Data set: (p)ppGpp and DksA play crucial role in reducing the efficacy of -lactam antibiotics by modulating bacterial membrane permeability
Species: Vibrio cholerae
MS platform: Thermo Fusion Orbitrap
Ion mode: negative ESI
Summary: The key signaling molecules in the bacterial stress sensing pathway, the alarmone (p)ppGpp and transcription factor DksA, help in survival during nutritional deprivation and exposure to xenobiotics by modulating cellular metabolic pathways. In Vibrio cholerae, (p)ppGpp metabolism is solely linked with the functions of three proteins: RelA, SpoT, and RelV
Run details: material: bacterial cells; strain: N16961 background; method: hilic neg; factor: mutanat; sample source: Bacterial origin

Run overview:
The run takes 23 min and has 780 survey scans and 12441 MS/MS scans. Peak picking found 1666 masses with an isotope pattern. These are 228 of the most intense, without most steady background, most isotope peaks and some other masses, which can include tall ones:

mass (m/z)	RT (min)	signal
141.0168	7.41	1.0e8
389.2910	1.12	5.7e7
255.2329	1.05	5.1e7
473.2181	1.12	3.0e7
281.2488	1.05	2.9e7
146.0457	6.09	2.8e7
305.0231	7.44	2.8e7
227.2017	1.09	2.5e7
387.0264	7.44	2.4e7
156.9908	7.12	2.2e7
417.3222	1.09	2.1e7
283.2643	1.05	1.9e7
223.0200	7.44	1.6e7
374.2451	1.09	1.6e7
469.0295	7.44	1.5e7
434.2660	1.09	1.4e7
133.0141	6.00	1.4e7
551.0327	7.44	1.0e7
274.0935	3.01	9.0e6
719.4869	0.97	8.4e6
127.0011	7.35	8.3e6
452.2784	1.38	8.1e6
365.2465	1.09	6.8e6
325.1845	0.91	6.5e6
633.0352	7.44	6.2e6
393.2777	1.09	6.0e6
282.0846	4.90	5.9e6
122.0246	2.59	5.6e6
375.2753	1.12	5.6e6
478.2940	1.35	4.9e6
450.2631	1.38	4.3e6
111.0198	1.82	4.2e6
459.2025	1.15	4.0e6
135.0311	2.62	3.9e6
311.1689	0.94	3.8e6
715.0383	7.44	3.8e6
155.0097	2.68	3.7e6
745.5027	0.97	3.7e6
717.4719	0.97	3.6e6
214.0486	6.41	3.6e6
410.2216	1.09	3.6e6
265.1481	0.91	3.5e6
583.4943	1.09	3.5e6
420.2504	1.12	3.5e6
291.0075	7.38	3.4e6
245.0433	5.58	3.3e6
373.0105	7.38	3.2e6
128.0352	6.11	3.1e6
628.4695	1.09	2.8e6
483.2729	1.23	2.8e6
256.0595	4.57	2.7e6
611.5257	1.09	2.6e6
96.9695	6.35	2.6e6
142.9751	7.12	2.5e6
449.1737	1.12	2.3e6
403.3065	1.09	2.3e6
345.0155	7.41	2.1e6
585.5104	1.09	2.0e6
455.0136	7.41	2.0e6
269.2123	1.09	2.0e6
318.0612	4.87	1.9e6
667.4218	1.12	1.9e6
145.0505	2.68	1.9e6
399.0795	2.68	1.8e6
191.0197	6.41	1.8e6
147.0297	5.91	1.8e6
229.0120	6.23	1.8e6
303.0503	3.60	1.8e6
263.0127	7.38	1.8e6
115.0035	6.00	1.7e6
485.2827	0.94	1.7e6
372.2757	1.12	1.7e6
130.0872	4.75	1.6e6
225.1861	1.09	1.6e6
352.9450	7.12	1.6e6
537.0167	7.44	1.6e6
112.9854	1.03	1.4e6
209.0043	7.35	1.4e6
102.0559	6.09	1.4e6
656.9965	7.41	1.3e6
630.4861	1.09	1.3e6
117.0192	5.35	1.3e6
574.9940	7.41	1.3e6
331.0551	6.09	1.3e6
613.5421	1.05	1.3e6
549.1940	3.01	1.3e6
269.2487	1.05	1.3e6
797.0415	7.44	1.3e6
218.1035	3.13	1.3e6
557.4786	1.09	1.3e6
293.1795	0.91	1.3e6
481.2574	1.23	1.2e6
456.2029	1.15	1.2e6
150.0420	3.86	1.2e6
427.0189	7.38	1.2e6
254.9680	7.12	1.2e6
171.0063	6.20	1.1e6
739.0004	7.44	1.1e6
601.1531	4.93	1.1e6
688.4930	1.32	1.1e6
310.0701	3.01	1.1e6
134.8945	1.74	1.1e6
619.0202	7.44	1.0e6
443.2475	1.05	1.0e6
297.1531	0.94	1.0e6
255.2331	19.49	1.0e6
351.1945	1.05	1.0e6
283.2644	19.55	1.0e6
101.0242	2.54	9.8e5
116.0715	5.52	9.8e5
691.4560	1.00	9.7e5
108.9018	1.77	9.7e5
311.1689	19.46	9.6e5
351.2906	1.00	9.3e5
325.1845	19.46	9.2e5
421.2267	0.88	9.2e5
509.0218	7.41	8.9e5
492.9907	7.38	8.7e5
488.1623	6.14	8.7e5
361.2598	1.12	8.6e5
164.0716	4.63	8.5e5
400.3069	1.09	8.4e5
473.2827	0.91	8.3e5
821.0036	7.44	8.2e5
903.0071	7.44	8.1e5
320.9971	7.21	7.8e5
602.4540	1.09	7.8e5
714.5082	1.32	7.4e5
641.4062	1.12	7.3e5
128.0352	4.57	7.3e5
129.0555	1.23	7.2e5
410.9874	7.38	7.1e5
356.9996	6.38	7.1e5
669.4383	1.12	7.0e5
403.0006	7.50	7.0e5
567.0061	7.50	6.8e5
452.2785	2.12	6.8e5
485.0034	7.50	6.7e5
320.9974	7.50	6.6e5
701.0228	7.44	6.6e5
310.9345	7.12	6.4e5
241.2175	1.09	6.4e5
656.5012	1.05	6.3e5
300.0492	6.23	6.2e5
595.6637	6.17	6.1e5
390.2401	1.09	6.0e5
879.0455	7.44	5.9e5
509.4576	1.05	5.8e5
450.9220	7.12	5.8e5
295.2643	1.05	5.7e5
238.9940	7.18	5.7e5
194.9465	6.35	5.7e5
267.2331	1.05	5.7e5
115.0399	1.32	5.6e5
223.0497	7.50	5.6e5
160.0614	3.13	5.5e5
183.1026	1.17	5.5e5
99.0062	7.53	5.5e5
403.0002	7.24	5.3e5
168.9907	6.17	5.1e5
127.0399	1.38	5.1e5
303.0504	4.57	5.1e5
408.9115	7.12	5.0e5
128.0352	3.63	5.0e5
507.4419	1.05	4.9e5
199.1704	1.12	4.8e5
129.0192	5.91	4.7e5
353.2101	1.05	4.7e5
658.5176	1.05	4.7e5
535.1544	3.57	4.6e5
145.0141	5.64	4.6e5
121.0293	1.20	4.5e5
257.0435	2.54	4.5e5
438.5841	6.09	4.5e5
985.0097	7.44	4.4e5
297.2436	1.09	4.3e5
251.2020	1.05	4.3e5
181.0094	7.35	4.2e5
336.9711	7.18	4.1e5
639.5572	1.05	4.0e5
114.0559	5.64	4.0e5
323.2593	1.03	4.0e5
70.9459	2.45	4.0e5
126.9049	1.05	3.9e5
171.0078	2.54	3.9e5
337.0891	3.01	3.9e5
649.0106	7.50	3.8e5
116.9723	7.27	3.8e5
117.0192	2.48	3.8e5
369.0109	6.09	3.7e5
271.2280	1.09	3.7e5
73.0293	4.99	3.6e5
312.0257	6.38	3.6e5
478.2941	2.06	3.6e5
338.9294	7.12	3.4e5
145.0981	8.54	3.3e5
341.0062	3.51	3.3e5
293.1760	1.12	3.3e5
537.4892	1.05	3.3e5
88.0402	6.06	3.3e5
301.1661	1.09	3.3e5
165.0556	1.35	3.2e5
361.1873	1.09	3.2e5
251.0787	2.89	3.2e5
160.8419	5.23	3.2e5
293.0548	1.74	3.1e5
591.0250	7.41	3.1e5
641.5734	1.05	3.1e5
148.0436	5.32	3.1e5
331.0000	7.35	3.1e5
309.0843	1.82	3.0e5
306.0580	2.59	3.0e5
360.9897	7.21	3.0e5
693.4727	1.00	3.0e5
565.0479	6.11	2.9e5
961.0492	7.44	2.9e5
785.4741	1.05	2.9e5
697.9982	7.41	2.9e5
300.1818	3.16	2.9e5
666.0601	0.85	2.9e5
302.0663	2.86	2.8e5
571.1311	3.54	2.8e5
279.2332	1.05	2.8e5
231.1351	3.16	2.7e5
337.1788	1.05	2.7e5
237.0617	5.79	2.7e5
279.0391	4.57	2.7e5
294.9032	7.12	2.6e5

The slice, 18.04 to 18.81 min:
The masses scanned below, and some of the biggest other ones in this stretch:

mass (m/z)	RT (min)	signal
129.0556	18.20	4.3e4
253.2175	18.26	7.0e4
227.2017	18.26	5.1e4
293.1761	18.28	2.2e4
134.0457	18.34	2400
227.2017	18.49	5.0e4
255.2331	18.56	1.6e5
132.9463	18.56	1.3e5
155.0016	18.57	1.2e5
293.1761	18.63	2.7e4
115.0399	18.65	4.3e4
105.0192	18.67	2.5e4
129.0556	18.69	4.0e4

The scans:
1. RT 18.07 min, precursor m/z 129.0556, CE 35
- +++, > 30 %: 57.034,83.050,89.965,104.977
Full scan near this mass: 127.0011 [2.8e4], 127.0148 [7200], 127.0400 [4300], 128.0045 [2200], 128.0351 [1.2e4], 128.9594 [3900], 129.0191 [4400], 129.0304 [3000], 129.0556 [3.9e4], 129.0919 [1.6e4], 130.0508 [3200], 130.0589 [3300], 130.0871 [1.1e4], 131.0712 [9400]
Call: Composition C6H9O3-; not identified further. Confidence 0.98.
Peak formulas, by exact mass: 57.034: C3H5O-; 83.050: C5H7O-

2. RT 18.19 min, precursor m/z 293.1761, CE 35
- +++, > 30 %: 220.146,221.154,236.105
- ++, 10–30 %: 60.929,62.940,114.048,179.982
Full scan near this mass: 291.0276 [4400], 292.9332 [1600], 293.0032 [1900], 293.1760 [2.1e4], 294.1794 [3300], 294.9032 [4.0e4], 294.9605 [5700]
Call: Composition C17H25O4-; not identified further. Confidence 1.00.
Peak formulas, by exact mass: 114.048: C9H6-•; 220.146: C14H20O2-•; 221.154: C14H21O2-; 236.105: C13H16O4-•

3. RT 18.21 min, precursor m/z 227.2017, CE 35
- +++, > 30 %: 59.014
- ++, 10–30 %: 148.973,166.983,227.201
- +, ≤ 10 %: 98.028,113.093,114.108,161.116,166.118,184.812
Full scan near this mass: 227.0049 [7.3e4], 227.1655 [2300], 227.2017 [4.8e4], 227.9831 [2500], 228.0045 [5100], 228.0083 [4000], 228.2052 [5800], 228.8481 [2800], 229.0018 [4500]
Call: Likely formula C14H28O2 ([M-H]-, ion C14H27O2-). Confidence 0.93. Class: Fatty Acyls.
Candidates for C14H28O2 [M-H]-, with the chance of each: Dodecyl acetate, CCCCCCCCCCCCOC(C)=O: 11%; Myristic acid, CCCCCCCCCCCCCC(=O)O: 10%; none of these: 79%
Peak formulas, by exact mass: 59.014: C2H3O2-; 227.201: precursor

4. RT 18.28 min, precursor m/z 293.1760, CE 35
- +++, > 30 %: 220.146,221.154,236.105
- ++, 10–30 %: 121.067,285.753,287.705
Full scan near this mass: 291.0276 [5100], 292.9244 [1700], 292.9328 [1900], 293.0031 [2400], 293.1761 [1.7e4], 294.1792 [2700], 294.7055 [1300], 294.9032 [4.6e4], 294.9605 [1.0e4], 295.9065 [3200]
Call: Composition C17H25O4-; not identified further. Confidence 1.00.
Peak formulas, by exact mass: 220.146: C14H20O2-•; 221.154: C14H21O2-; 236.105: C13H16O4-•

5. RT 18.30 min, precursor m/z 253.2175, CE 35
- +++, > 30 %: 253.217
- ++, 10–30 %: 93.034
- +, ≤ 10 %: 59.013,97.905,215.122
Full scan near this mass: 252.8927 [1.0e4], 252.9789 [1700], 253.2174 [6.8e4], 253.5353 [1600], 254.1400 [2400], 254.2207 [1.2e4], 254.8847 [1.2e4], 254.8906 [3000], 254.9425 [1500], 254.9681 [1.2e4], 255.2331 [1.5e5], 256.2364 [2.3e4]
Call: Composition C16H29O2-; not identified further. Confidence 0.95.
Peak formulas, by exact mass: 59.013: C2H3O2-; 93.034: C6H5O-; 253.217: precursor

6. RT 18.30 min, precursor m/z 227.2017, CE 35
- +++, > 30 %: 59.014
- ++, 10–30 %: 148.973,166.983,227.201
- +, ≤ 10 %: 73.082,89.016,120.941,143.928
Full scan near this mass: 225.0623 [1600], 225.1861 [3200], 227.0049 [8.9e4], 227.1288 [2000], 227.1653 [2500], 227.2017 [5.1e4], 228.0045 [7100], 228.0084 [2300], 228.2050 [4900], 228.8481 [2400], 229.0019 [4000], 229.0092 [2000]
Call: Likely formula C14H28O2 ([M-H]-, ion C14H27O2-). Confidence 0.94. Class: Fatty Acyls.
Candidates for C14H28O2 [M-H]-, with the chance of each: Dodecyl acetate, CCCCCCCCCCCCOC(C)=O: 11%; Myristic acid, CCCCCCCCCCCCCC(=O)O: 10%; none of these: 79%
Peak formulas, by exact mass: 59.014: C2H3O2-; 227.201: precursor

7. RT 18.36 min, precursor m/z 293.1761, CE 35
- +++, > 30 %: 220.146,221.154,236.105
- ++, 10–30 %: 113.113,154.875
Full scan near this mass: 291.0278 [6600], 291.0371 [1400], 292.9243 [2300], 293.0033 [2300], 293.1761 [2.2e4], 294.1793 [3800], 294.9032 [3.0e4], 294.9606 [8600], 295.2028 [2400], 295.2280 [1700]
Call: Composition C17H25O4-; not identified further. Confidence 1.00. Class: Prenol lipids.
Peak formulas, by exact mass: 220.146: C14H20O2-•; 221.154: C14H21O2-; 236.105: C13H16O4-•

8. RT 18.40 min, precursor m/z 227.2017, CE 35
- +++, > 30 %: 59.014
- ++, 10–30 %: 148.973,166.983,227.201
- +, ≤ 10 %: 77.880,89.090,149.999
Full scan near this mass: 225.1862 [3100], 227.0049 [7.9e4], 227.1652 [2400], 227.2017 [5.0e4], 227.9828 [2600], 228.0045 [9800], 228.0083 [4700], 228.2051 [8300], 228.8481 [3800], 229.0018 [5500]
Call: Likely formula C14H28O2 ([M-H]-, ion C14H27O2-). Confidence 0.94. Class: Fatty Acyls.
Candidates for C14H28O2 [M-H]-, with the chance of each: Dodecyl acetate, CCCCCCCCCCCCOC(C)=O: 11%; Myristic acid, CCCCCCCCCCCCCC(=O)O: 10%; none of these: 79%
Peak formulas, by exact mass: 59.014: C2H3O2-; 227.201: precursor

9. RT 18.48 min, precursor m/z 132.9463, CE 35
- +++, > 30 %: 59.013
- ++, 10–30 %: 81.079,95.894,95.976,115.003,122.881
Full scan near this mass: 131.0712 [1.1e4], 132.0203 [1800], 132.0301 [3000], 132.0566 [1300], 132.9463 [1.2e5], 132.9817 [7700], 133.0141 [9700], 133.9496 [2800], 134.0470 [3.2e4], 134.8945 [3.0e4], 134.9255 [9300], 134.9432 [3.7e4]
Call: Unknown.

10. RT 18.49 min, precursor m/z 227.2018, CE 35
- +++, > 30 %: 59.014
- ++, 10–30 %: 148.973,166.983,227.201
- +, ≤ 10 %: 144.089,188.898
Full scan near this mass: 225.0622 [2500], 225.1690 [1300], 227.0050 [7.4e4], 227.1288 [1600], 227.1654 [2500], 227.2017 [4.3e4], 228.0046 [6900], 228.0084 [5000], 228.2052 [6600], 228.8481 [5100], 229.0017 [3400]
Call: Likely formula C14H28O2 ([M-H]-, ion C14H27O2-). Confidence 0.94. Class: Fatty Acyls.
Candidates for C14H28O2 [M-H]-, with the chance of each: Dodecyl acetate, CCCCCCCCCCCCOC(C)=O: 11%; Myristic acid, CCCCCCCCCCCCCC(=O)O: 10%; none of these: 79%
Peak formulas, by exact mass: 59.014: C2H3O2-; 227.201: precursor

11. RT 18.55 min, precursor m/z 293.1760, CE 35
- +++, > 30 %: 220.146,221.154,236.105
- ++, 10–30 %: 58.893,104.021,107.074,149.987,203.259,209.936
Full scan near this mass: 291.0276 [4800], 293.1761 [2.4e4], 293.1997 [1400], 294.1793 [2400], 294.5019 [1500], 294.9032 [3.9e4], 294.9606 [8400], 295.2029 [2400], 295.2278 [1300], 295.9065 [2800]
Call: Composition C17H25O4-; not identified further. Confidence 0.98.
Peak formulas, by exact mass: 220.146: C14H20O2-•; 221.154: C14H21O2-; 236.105: C13H16O4-•

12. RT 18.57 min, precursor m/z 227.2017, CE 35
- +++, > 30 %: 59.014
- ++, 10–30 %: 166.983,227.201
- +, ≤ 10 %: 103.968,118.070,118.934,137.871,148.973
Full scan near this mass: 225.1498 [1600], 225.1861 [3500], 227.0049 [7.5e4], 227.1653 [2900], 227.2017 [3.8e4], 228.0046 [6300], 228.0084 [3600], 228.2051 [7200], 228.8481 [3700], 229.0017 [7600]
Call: Likely formula C14H28O2 ([M-H]-, ion C14H27O2-). Confidence 0.94. Class: Fatty Acyls.
Candidates for C14H28O2 [M-H]-, with the chance of each: Dodecyl acetate, CCCCCCCCCCCCOC(C)=O: 11%; Myristic acid, CCCCCCCCCCCCCC(=O)O: 10%; none of these: 79%
Peak formulas, by exact mass: 59.014: C2H3O2-; 227.201: precursor

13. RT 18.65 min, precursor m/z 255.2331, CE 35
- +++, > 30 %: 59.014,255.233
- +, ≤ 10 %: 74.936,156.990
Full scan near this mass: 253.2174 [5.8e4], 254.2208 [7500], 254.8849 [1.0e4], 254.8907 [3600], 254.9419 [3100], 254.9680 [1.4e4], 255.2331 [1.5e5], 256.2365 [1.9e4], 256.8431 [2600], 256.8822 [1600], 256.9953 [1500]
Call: Composition C16H31O2-; not identified further. Confidence 0.98.
Candidates for C16H32O2 [M-H]-, with the chance of each: tetradecan-2-yl acetate, CCCCCCCCCCCCC(C)OC(C)=O: 8%; Tetradecyl acetate, CCCCCCCCCCCCCCOC(C)=O: 7%; tetradecan-7-yl acetate, CCCCCCCC(CCCCCC)OC(C)=O: 5%; tetradecan-6-yl acetate, CCCCCCCCC(CCCCC)OC(C)=O: 4%; none of these: 76%
Peak formulas, by exact mass: 59.014: C2H3O2-; 255.233: precursor

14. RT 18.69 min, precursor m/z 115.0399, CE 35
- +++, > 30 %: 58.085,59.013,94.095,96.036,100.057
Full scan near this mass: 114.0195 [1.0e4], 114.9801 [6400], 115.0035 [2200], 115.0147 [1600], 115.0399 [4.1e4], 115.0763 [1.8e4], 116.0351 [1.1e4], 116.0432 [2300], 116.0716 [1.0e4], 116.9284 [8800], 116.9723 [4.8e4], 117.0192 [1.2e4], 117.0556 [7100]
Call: Tentative composition C5H7O3-. Some main peaks are unassigned, so the spectrum may be mixed.

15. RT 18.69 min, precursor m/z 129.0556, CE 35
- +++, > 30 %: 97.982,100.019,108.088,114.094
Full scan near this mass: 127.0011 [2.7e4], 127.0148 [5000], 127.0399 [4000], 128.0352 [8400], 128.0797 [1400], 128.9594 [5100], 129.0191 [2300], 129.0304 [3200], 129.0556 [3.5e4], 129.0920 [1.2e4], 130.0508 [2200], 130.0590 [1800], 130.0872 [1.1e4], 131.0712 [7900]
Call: Composition C6H9O3-; not identified further. A better scan would help confirm this. Some main peaks are unassigned, so the spectrum may be mixed.

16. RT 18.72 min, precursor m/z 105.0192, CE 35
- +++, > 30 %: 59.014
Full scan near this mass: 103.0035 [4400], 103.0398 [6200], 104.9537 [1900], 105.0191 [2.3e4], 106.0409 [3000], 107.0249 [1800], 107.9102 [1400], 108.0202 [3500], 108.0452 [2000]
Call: Composition C3H5O4-; not identified further. A better scan would help confirm this. Confidence 0.91.
Peak formulas, by exact mass: 59.014: C2H3O2-

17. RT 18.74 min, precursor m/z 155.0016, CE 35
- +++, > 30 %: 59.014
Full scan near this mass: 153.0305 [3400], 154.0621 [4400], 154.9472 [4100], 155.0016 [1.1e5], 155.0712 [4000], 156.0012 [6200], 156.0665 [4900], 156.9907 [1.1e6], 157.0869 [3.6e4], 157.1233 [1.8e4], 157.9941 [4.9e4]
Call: Tentative composition C3H7O5S-. The call may need more than this one scan. Confidence 0.80.
Candidates for C3H8O5S [M-H]-, with the chance of each: LLQ, O=S(=O)(O)CC(O)CO: 45%; 2,2-dihydroxypropane-1-sulfonic acid, CC(O)(O)CS(=O)(=O)O: 3%; none of these: 52%
Peak formulas, by exact mass: 59.014: C2H3O2-

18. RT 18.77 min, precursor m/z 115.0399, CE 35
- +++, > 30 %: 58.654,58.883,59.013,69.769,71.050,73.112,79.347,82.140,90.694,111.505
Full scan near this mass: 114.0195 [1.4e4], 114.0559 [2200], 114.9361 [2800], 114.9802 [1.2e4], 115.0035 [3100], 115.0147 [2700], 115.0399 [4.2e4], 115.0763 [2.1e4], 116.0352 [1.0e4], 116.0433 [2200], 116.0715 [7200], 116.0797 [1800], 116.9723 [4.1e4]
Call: Likely formula C5H8O3 ([M-H]-, ion C5H7O3-). Some main peaks are unassigned, so the spectrum may be mixed. The spectrum may be mixed.

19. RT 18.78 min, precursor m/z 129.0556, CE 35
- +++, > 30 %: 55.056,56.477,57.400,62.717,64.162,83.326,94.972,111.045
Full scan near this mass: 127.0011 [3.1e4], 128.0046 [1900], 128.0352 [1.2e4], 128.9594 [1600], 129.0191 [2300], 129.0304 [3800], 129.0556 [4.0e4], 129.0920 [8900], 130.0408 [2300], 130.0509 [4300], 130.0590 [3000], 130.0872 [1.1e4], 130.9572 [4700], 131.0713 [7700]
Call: Composition C6H9O3-; not identified further. Some main peaks are unassigned, so the spectrum may be mixed.

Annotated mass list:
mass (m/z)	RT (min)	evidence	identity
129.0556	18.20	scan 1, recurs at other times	C6H9O3- (perhaps background, or a peak's tail)
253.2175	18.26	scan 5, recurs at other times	C16H29O2- (perhaps background, or a peak's tail)
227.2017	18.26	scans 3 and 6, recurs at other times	probably C14H28O2 [M-H]- (perhaps background, or a peak's tail)
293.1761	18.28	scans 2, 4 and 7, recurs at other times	C17H25O4- (perhaps background, or a peak's tail)
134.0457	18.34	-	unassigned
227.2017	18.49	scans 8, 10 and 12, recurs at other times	probably C14H28O2 [M-H]- (perhaps background, or a peak's tail)
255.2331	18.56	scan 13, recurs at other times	C16H31O2- (perhaps background, or a peak's tail)
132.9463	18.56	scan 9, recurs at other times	unassigned (perhaps background, or a peak's tail)
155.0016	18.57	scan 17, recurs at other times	tentatively C3H7O5S- (perhaps background, or a peak's tail)
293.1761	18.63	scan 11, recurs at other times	C17H25O4- (perhaps background, or a peak's tail)
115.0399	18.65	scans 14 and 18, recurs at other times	probably C5H8O3 [M-H]- (the spectrum may be mixed) (perhaps background, or a peak's tail)
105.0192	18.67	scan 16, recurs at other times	probably C3H5O4- (perhaps background, or a peak's tail)
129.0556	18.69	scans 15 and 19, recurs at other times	probably C6H9O3- (the spectrum may be mixed) (perhaps background, or a peak's tail)